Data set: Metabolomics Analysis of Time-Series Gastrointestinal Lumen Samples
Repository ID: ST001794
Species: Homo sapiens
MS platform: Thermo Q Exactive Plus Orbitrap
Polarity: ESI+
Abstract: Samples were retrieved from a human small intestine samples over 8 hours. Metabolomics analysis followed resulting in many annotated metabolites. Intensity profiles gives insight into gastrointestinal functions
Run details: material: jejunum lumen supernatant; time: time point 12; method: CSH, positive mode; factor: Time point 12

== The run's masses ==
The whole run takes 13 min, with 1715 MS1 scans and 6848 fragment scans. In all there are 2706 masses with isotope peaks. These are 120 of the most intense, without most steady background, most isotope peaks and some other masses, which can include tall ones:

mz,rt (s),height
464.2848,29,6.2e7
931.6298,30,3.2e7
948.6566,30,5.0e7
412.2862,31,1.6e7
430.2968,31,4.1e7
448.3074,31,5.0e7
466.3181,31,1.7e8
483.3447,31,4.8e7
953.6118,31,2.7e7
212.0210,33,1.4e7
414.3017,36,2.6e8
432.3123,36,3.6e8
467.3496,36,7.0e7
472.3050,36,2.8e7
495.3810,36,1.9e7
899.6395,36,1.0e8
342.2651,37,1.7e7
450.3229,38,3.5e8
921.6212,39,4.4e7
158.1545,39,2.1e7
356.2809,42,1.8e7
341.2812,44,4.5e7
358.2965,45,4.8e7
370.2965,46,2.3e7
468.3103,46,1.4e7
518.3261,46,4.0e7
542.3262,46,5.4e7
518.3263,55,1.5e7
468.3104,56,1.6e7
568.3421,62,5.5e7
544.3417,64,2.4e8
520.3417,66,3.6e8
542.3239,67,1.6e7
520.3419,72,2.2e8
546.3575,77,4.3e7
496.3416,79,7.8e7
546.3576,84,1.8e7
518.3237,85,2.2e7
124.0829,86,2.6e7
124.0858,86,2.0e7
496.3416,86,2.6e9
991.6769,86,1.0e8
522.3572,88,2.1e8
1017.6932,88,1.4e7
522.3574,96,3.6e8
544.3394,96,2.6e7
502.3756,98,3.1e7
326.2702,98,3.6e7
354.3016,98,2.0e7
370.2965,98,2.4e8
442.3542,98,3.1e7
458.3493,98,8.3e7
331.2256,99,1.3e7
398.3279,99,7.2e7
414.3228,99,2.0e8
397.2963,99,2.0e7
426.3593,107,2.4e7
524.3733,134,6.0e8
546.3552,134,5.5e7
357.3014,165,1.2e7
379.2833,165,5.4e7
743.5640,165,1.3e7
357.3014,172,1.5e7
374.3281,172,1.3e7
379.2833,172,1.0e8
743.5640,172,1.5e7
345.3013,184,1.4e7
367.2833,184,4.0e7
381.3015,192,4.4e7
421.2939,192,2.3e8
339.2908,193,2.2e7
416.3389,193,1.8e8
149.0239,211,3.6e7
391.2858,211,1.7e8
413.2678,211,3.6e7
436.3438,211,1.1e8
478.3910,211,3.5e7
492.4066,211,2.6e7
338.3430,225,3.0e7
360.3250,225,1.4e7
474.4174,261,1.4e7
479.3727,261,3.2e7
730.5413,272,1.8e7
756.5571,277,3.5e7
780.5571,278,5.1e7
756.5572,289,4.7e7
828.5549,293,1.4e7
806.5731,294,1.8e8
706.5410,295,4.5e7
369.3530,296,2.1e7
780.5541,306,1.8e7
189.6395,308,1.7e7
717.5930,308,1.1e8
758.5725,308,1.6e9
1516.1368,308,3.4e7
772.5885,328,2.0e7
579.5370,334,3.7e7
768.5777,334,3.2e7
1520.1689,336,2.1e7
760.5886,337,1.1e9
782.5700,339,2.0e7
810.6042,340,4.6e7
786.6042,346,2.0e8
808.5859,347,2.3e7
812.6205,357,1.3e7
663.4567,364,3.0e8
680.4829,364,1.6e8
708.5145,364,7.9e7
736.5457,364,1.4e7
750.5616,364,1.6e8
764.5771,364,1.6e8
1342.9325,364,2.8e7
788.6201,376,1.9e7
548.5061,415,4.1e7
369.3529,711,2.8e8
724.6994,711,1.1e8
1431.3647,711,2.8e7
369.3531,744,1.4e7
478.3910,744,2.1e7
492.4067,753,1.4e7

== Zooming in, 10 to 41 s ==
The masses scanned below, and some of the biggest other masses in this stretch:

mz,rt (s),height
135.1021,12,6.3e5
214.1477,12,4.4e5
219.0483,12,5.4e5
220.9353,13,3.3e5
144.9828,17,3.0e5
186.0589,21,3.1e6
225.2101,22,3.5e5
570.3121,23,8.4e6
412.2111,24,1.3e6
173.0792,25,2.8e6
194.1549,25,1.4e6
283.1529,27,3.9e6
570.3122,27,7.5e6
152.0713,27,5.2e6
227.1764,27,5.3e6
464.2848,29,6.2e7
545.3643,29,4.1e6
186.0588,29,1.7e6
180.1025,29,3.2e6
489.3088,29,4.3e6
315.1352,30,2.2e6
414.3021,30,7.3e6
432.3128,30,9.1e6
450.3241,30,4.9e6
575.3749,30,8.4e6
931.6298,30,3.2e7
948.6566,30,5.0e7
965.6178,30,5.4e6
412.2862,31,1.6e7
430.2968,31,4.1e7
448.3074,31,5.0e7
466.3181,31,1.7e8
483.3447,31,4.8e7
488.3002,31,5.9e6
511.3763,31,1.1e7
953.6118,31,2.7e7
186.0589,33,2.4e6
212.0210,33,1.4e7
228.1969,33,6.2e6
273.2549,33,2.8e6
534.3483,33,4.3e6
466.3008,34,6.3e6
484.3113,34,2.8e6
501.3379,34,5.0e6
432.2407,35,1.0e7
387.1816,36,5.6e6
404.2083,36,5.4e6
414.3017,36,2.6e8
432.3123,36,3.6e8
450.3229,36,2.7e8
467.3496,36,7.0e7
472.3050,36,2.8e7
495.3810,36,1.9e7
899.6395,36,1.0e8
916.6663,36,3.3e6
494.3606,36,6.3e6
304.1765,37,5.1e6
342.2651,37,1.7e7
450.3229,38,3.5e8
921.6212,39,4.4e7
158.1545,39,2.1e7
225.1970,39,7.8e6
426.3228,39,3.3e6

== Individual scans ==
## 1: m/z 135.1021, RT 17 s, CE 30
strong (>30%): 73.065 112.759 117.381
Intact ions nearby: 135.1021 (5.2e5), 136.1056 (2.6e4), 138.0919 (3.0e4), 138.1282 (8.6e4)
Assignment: Composition C6H15O3+; not identified further. This scan alone may not settle the call. Much of the strong signal is not assigned to this ion.

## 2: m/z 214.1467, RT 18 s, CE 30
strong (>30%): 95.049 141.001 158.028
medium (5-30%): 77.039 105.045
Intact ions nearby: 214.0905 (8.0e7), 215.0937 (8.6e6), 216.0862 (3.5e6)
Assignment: No confident match or formula. The spectrum may be mixed.

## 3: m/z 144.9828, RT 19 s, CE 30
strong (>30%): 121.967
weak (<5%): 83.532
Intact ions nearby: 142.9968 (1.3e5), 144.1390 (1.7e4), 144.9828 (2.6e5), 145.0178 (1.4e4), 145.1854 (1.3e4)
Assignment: Reads as inorganic or metal-containing ion. This scan alone may not settle the call.

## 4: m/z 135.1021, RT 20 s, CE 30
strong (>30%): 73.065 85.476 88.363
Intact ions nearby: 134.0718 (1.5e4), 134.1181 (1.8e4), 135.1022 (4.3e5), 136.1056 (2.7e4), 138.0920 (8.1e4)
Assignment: Composition C6H15O3+; not identified further. This scan alone may not settle the call. Much of the strong signal is not assigned to this ion.

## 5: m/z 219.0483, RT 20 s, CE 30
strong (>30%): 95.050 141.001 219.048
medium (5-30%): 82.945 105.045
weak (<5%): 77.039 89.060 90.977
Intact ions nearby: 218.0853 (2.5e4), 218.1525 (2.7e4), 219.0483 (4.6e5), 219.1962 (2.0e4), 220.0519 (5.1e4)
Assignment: [M+H]+ of C12H10O2S, probably Diphenylsulfone, O=S(=O)(c1ccccc1)c1ccccc1. Class: Benzene and substituted derivatives.
Assigned peaks:
m/z 77.039 C6H5+ phenyl
m/z 95.050 C6H7O+
m/z 141.001 C6H5O2S+ (piece *S(=O)(=O)c1ccccc1)
m/z 219.048 C12H11O2S+ (precursor)
Chance of each structure for C12H10O2S [M+H]+:
Diphenylsulfone, O=S(=O)(c1ccccc1)c1ccccc1 0.88
not listed 0.12

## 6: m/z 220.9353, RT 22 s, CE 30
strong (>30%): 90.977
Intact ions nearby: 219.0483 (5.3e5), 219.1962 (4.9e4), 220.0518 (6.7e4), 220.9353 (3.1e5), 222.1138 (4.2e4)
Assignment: Reads as inorganic or metal-containing ion.

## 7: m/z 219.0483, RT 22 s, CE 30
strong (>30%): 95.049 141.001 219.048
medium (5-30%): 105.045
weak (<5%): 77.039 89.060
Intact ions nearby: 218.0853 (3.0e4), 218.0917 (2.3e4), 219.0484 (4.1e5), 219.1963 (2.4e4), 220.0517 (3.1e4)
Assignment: [M+H]+ of C12H10O2S, probably Diphenylsulfone, O=S(=O)(c1ccccc1)c1ccccc1. Class: Benzene and substituted derivatives.
Assigned peaks:
m/z 77.039 C6H5+ phenyl
m/z 95.049 C6H7O+
m/z 141.001 C6H5O2S+ (piece *S(=O)(=O)c1ccccc1)
m/z 219.048 C12H11O2S+ (precursor)
Chance of each structure for C12H10O2S [M+H]+:
Diphenylsulfone, O=S(=O)(c1ccccc1)c1ccccc1 0.90
not listed 0.10

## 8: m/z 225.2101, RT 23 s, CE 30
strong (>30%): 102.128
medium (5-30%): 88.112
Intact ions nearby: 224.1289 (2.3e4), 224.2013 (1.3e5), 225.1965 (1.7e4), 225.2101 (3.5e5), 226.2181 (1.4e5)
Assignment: No annotation.

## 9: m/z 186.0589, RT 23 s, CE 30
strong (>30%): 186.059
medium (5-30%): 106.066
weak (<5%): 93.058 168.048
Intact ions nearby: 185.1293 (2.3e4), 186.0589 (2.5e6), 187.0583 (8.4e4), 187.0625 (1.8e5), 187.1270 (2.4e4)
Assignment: Ion formula probably C8H12NO2S+. This spectrum alone may not be enough to confirm it.
Assigned peaks:
m/z 93.058 C6H7N+•
m/z 106.066 C7H8N+ (CH4O2S lost)
m/z 168.048 C8H10NOS+ (H2O lost)
m/z 186.059 C8H12NO2S+ (precursor)

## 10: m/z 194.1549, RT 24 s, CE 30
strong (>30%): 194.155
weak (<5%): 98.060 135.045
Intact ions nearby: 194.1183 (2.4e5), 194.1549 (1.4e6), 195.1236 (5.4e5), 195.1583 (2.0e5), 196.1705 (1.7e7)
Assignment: Ion formula probably C12H20NO+. Another ion of the same compound would help confirm this.

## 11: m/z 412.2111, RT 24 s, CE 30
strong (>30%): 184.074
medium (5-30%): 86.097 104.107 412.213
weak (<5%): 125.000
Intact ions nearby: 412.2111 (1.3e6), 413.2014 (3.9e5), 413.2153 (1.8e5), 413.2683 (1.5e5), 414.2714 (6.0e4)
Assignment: Tentatively the lipid LPC 9:1;O (C17H34NO8P, [M+H]+).
Assigned peaks:
m/z 86.097 C5H12N+
m/z 104.107 C5H14NO+
m/z 184.074 C5H15NO4P+
m/z 412.213 C17H35NO8P+ (precursor)

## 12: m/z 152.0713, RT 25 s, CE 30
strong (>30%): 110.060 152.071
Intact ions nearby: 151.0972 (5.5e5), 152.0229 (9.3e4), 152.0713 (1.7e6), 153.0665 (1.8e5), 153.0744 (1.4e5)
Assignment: Ion C8H10NO2+, likely [M+H]+ of C8H9NO2; structure open.
Assigned peaks:
m/z 110.060 C6H8NO+ (C2H2O lost)
m/z 152.071 C8H10NO2+ (precursor)
Chance of each structure for C8H9NO2 [M+H]+:
Acetaminophen, CC(=O)Nc1ccc(O)cc1 0.34
3-Acetamidophenol, CC(=O)Nc1cccc(O)c1 0.03
not listed 0.63

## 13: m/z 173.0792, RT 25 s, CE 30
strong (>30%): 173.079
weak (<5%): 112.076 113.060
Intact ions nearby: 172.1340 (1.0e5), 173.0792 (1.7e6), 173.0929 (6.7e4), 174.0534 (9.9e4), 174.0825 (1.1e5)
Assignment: Composition C6H14NaO4+; not identified further. Another ion of the same compound would help confirm this.

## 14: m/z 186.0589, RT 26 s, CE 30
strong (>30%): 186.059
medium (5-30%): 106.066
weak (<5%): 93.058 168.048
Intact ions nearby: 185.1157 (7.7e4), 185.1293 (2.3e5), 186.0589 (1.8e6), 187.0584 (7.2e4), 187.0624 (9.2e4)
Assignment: Ion formula probably C8H12NO2S+. This spectrum alone may not be enough to confirm it.
Assigned peaks:
m/z 93.058 C6H7N+•
m/z 106.066 C7H8N+ (CH4O2S lost)
m/z 168.048 C8H10NOS+ (H2O lost)
m/z 186.059 C8H12NO2S+ (precursor)

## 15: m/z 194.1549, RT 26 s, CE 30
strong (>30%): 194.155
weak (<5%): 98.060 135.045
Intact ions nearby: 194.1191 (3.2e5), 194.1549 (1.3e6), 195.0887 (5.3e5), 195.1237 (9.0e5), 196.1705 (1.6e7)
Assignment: Ion formula probably C12H20NO+. Another ion of the same compound would help confirm this.

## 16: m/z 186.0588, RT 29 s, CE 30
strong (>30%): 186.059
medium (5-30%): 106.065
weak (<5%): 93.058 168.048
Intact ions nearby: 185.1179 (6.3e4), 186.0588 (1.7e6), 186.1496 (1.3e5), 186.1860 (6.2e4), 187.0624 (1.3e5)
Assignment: Ion formula probably C8H12NO2S+. This spectrum alone may not be enough to confirm it.
Assigned peaks:
m/z 93.058 C6H7N+•
m/z 106.065 C7H8N+ (CH4O2S lost)
m/z 168.048 C8H10NOS+ (H2O lost)
m/z 186.059 C8H12NO2S+ (precursor)

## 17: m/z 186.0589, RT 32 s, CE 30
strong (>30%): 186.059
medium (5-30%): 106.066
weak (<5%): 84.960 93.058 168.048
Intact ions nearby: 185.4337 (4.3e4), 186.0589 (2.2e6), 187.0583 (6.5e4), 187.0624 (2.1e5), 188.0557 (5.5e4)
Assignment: Ion formula probably C8H12NO2S+. This spectrum alone may not be enough to confirm it.
Assigned peaks:
m/z 93.058 C6H7N+•
m/z 106.066 C7H8N+ (CH4O2S lost)
m/z 168.048 C8H10NOS+ (H2O lost)
m/z 186.059 C8H12NO2S+ (precursor)

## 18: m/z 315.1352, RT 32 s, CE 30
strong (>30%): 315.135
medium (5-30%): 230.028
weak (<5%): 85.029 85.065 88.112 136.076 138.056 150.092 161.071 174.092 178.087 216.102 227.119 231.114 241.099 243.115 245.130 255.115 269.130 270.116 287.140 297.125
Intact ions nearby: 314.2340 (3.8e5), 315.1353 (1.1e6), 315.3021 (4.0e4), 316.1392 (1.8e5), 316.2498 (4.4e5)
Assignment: Ion formula probably C17H19N2O4+.
Assigned peaks:
m/z 85.029 C4H5O2+
m/z 85.065 C5H9O+
m/z 136.076 C8H10NO+
m/z 138.056 C7H8NO2+
m/z 150.092 C9H12NO+
m/z 161.071 C9H9N2O+
m/z 174.092 C11H12NO+
m/z 178.087 C10H12NO2+
m/z 216.102 C13H14NO2+ (C4H5NO2 lost)
m/z 227.119 C14H15N2O+ (C3H4O3 lost)
m/z 231.114 C13H15N2O2+ (C4H4O2 lost)
m/z 243.115 C14H15N2O2+ (C3H4O2 lost)
m/z 245.130 C14H17N2O2+ (C3H2O2 lost)
m/z 269.130 C16H17N2O2+ (CH2O2 lost)
m/z 287.140 C16H19N2O3+ (CO lost)
m/z 297.125 C17H17N2O3+ (H2O lost)
m/z 315.135 C17H19N2O4+ (precursor)

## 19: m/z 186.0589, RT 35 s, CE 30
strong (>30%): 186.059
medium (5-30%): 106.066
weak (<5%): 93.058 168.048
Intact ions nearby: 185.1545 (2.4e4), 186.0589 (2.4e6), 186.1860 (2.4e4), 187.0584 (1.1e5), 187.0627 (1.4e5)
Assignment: Ion formula probably C8H12NO2S+. This spectrum alone may not be enough to confirm it.
Assigned peaks:
m/z 93.058 C6H7N+•
m/z 106.066 C7H8N+ (CH4O2S lost)
m/z 168.048 C8H10NOS+ (H2O lost)
m/z 186.059 C8H12NO2S+ (precursor)

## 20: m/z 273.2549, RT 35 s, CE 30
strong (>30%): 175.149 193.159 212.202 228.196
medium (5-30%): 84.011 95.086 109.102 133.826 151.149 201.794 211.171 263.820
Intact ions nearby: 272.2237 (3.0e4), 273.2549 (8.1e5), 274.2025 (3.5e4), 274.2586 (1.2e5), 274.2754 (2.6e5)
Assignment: Ion formula probably C15H33N2O2+. Another ion of the same compound would help confirm this.
Assigned peaks:
m/z 95.086 C7H11+
m/z 109.102 C8H13+
m/z 212.202 C13H26NO+ (C2H7NO lost)
m/z 228.196 C13H26NO2+ (C2H7N lost)

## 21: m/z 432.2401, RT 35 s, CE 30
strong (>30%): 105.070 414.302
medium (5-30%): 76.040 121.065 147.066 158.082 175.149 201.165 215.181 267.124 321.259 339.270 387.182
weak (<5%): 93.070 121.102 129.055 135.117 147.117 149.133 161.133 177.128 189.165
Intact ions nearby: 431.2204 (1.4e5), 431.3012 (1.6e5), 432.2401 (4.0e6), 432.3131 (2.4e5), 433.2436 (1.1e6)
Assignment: Ion C24H34NO6+, likely [M+NH4]+ of C24H30O6; structure open. This scan alone may not settle the call.
Assigned peaks:
m/z 93.070 C7H9+
m/z 105.070 C8H9+
m/z 121.065 C8H9O+
m/z 129.055 C6H9O3+
m/z 147.066 C6H11O4+
m/z 149.133 C11H17+
m/z 158.082 C7H12NO3+
m/z 161.133 C12H17+
m/z 175.149 C13H19+
m/z 201.165 C15H21+
m/z 215.181 C16H23+
m/z 267.124 C14H19O5+
m/z 387.182 C22H27O6+ (C2H7N lost)

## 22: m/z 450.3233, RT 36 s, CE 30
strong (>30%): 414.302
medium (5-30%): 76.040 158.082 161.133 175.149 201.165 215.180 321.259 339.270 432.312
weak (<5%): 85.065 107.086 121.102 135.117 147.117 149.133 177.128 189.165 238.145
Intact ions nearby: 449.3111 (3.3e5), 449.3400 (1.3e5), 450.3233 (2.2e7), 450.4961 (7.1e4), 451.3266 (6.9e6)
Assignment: [M+H]+ of Glycoursodeoxycholic acid (C26H43NO5); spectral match. C1CC2C3C(O)CC4CC(O)CCC4(C)C3CCC2(C)C1C(C)CCC(=O)NCC(=O)O Alternative with the same formula: glycodeoxycholic acid (CC(CCC(=O)NCC(=O)O)C1CCC2C3CCC4CC(O)CCC4(C)C3CC(O)C12C).
Assigned peaks:
m/z 76.040 C2H6NO2+
m/z 85.065 C5H9O+
m/z 107.086 C8H11+
m/z 121.102 C9H13+
m/z 135.117 C10H15+
m/z 147.117 C11H15+
m/z 149.133 C11H17+
m/z 158.082 C7H12NO3+
m/z 161.133 C12H17+
m/z 175.149 C13H19+
m/z 177.128 C12H17O+
m/z 189.165 C14H21+
m/z 201.165 C15H21+
m/z 215.180 C16H23+
m/z 238.145 C13H20NO3+
m/z 321.259 C24H33+
m/z 339.270 C24H35O+
m/z 414.302 C26H40NO3+ (2 H2O lost)
m/z 432.312 C26H42NO4+ (H2O lost)

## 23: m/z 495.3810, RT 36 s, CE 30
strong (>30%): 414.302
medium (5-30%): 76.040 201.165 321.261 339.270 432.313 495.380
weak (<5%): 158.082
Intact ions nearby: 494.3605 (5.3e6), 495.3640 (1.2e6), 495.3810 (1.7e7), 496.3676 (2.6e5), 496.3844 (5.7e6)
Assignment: Ion formula probably C28H51N2O5+.
Assigned peaks:
m/z 76.040 C2H6NO2+
m/z 158.082 C7H12NO3+
m/z 201.165 C15H21+
m/z 414.302 C26H40NO3+
m/z 432.313 C26H42NO4+
m/z 495.380 C28H51N2O5+ (precursor)

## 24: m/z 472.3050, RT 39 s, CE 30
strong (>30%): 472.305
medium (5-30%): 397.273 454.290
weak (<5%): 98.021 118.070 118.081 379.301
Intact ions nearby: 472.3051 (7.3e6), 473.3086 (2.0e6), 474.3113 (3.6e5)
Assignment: Elutes with scan 22, and the two masses fit one molecule, C26H43NO5, as [M+H]+ there and [M+Na]+ here. The ion is then C26H43NNaO5+.

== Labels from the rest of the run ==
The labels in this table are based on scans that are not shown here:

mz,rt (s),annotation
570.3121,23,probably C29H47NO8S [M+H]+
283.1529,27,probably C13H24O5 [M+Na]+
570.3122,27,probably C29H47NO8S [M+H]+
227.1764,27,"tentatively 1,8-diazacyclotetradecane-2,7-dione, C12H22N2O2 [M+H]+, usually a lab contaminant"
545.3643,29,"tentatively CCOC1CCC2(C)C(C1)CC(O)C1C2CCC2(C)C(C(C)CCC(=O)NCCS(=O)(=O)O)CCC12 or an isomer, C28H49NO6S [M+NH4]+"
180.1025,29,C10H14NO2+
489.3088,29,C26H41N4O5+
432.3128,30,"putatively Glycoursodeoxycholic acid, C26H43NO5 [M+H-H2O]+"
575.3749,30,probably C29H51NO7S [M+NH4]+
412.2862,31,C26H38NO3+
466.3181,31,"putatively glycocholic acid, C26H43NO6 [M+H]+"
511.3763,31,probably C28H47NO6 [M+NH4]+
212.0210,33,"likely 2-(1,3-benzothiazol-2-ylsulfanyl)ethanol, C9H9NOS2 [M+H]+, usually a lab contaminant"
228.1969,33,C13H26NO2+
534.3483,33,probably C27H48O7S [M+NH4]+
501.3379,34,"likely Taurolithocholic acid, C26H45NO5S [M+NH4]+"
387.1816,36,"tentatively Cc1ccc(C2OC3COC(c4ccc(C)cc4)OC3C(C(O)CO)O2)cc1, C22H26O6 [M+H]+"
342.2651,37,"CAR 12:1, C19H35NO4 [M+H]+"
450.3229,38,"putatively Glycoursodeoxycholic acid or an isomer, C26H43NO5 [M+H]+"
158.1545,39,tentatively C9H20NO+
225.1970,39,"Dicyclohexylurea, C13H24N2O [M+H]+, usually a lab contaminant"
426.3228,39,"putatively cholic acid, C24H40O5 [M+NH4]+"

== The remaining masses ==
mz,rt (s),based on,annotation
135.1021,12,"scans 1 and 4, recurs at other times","probably C6H15O3+ (the spectrum may be mixed) (perhaps background, or a peak's tail)"
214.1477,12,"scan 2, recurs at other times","unlabelled (perhaps background, or a peak's tail)"
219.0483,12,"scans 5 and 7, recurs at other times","likely Diphenylsulfone, C12H10O2S [M+H]+, usually a lab contaminant (perhaps background, or a peak's tail)"
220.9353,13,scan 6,probably an inorganic or metal-containing ion
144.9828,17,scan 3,probably an inorganic or metal-containing ion
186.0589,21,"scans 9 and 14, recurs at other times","tentatively C8H12NO2S+ (perhaps background, or a peak's tail)"
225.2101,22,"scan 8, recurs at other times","unlabelled (perhaps background, or a peak's tail)"
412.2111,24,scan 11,"tentatively LPC 9:1;O, C17H34NO8P [M+H]+"
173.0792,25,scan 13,probably C6H14NaO4+
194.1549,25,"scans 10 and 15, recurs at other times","tentatively C12H20NO+ (perhaps background, or a peak's tail)"
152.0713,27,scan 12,probably C8H9NO2 [M+H]+
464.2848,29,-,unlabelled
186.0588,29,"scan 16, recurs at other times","tentatively C8H12NO2S+ (perhaps background, or a peak's tail)"
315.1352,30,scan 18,tentatively C17H19N2O4+
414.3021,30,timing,probably [M+H-2H2O]+ of the molecule that gives 432.3128 (putatively Glycoursodeoxycholic acid)
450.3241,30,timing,probably [M+H]+ of the molecule that gives 432.3128 (putatively Glycoursodeoxycholic acid)
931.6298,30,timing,probably [2M+H]+ of the molecule that gives 466.3181 (putatively glycocholic acid)
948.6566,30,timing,probably [2M+NH4]+ of the molecule that gives 466.3181 (putatively glycocholic acid)
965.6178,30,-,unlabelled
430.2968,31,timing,probably [M+H-2H2O]+ of the molecule that gives 466.3181 (putatively glycocholic acid)
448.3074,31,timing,probably [M+H-H2O]+ of the molecule that gives 466.3181 (putatively glycocholic acid)
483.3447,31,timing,probably [M+NH4]+ of the molecule that gives 466.3181 (putatively glycocholic acid)
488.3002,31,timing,probably [M+Na]+ of the molecule that gives 466.3181 (putatively glycocholic acid)
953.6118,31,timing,probably [2M+Na]+ of the molecule that gives 466.3181 (putatively glycocholic acid)
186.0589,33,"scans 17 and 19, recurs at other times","tentatively C8H12NO2S+ (perhaps background, or a peak's tail)"
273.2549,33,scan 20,tentatively C15H33N2O2+
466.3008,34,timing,probably [M+H-H2O]+ of the molecule that gives 501.3379 (likely Taurolithocholic acid)
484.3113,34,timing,probably [M+H]+ of the molecule that gives 501.3379 (likely Taurolithocholic acid)
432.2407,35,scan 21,probably C24H30O6 [M+NH4]+
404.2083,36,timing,probably [M+NH4]+ of the molecule that gives 387.1816 (C22H26O6)
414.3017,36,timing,probably [M+H-2H2O]+ of the molecule that gives 450.3229 (putatively Glycoursodeoxycholic acid or an isomer)
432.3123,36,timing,probably [M+H-H2O]+ of the molecule that gives 450.3229 (putatively Glycoursodeoxycholic acid or an isomer)
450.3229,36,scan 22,"putatively Glycoursodeoxycholic acid or an isomer, C26H43NO5 [M+H]+"
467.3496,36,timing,probably [M+NH4]+ of the molecule that gives 450.3229 (putatively Glycoursodeoxycholic acid or an isomer)
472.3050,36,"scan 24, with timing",probably [M+Na]+ of the molecule that gives 450.3229 (putatively Glycoursodeoxycholic acid or an isomer)
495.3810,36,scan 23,tentatively C28H51N2O5+
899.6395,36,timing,probably [2M+H]+ of the molecule that gives 450.3229 (putatively Glycoursodeoxycholic acid or an isomer)
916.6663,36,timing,probably [2M+NH4]+ of the molecule that gives 450.3229 (putatively Glycoursodeoxycholic acid or an isomer)
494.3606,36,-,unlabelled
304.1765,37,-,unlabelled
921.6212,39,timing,probably [2M+Na]+ of the molecule that gives 450.3229 (putatively Glycoursodeoxycholic acid or an isomer)

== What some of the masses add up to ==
- At 30 s, 3 masses probably come from one molecule, putatively Glycoursodeoxycholic acid (C26H43NO5): 432.3128 [M+H-H2O]+, 450.3241 [M+H]+ and 414.3021 [M+H-2H2O]+.
- At 31 s, 8 masses probably come from one molecule, putatively glycocholic acid (C26H43NO6): 466.3181 [M+H]+, 488.3002 [M+Na]+, 483.3447 [M+NH4]+, 448.3074 [M+H-H2O]+, 430.2968 [M+H-2H2O]+, 931.6298 [2M+H]+, 953.6118 [2M+Na]+ and 948.6566 [2M+NH4]+.
- At 34 s, 3 masses probably come from one molecule, likely Taurolithocholic acid (C26H45NO5S): 501.3379 [M+NH4]+, 484.3113 [M+H]+ and 466.3008 [M+H-H2O]+.
- At 36 s, 2 masses probably come from one molecule, tentatively Cc1ccc(C2OC3COC(c4ccc(C)cc4)OC3C(C(O)CO)O2)cc1 (C22H26O6): 387.1816 [M+H]+ and 404.2083 [M+NH4]+.
- At 36 s, 7 masses probably come from one molecule, putatively Glycoursodeoxycholic acid or an isomer (C26H43NO5): 450.3229 [M+H]+, 472.3050 [M+Na]+, 467.3496 [M+NH4]+, 432.3123 [M+H-H2O]+, 414.3017 [M+H-2H2O]+, 899.6395 [2M+H]+ and 916.6663 [2M+NH4]+.
- At 38 s, 2 masses probably come from one molecule, putatively Glycoursodeoxycholic acid or an isomer (C26H43NO5): 450.3229 [M+H]+ and 921.6212 [2M+Na]+.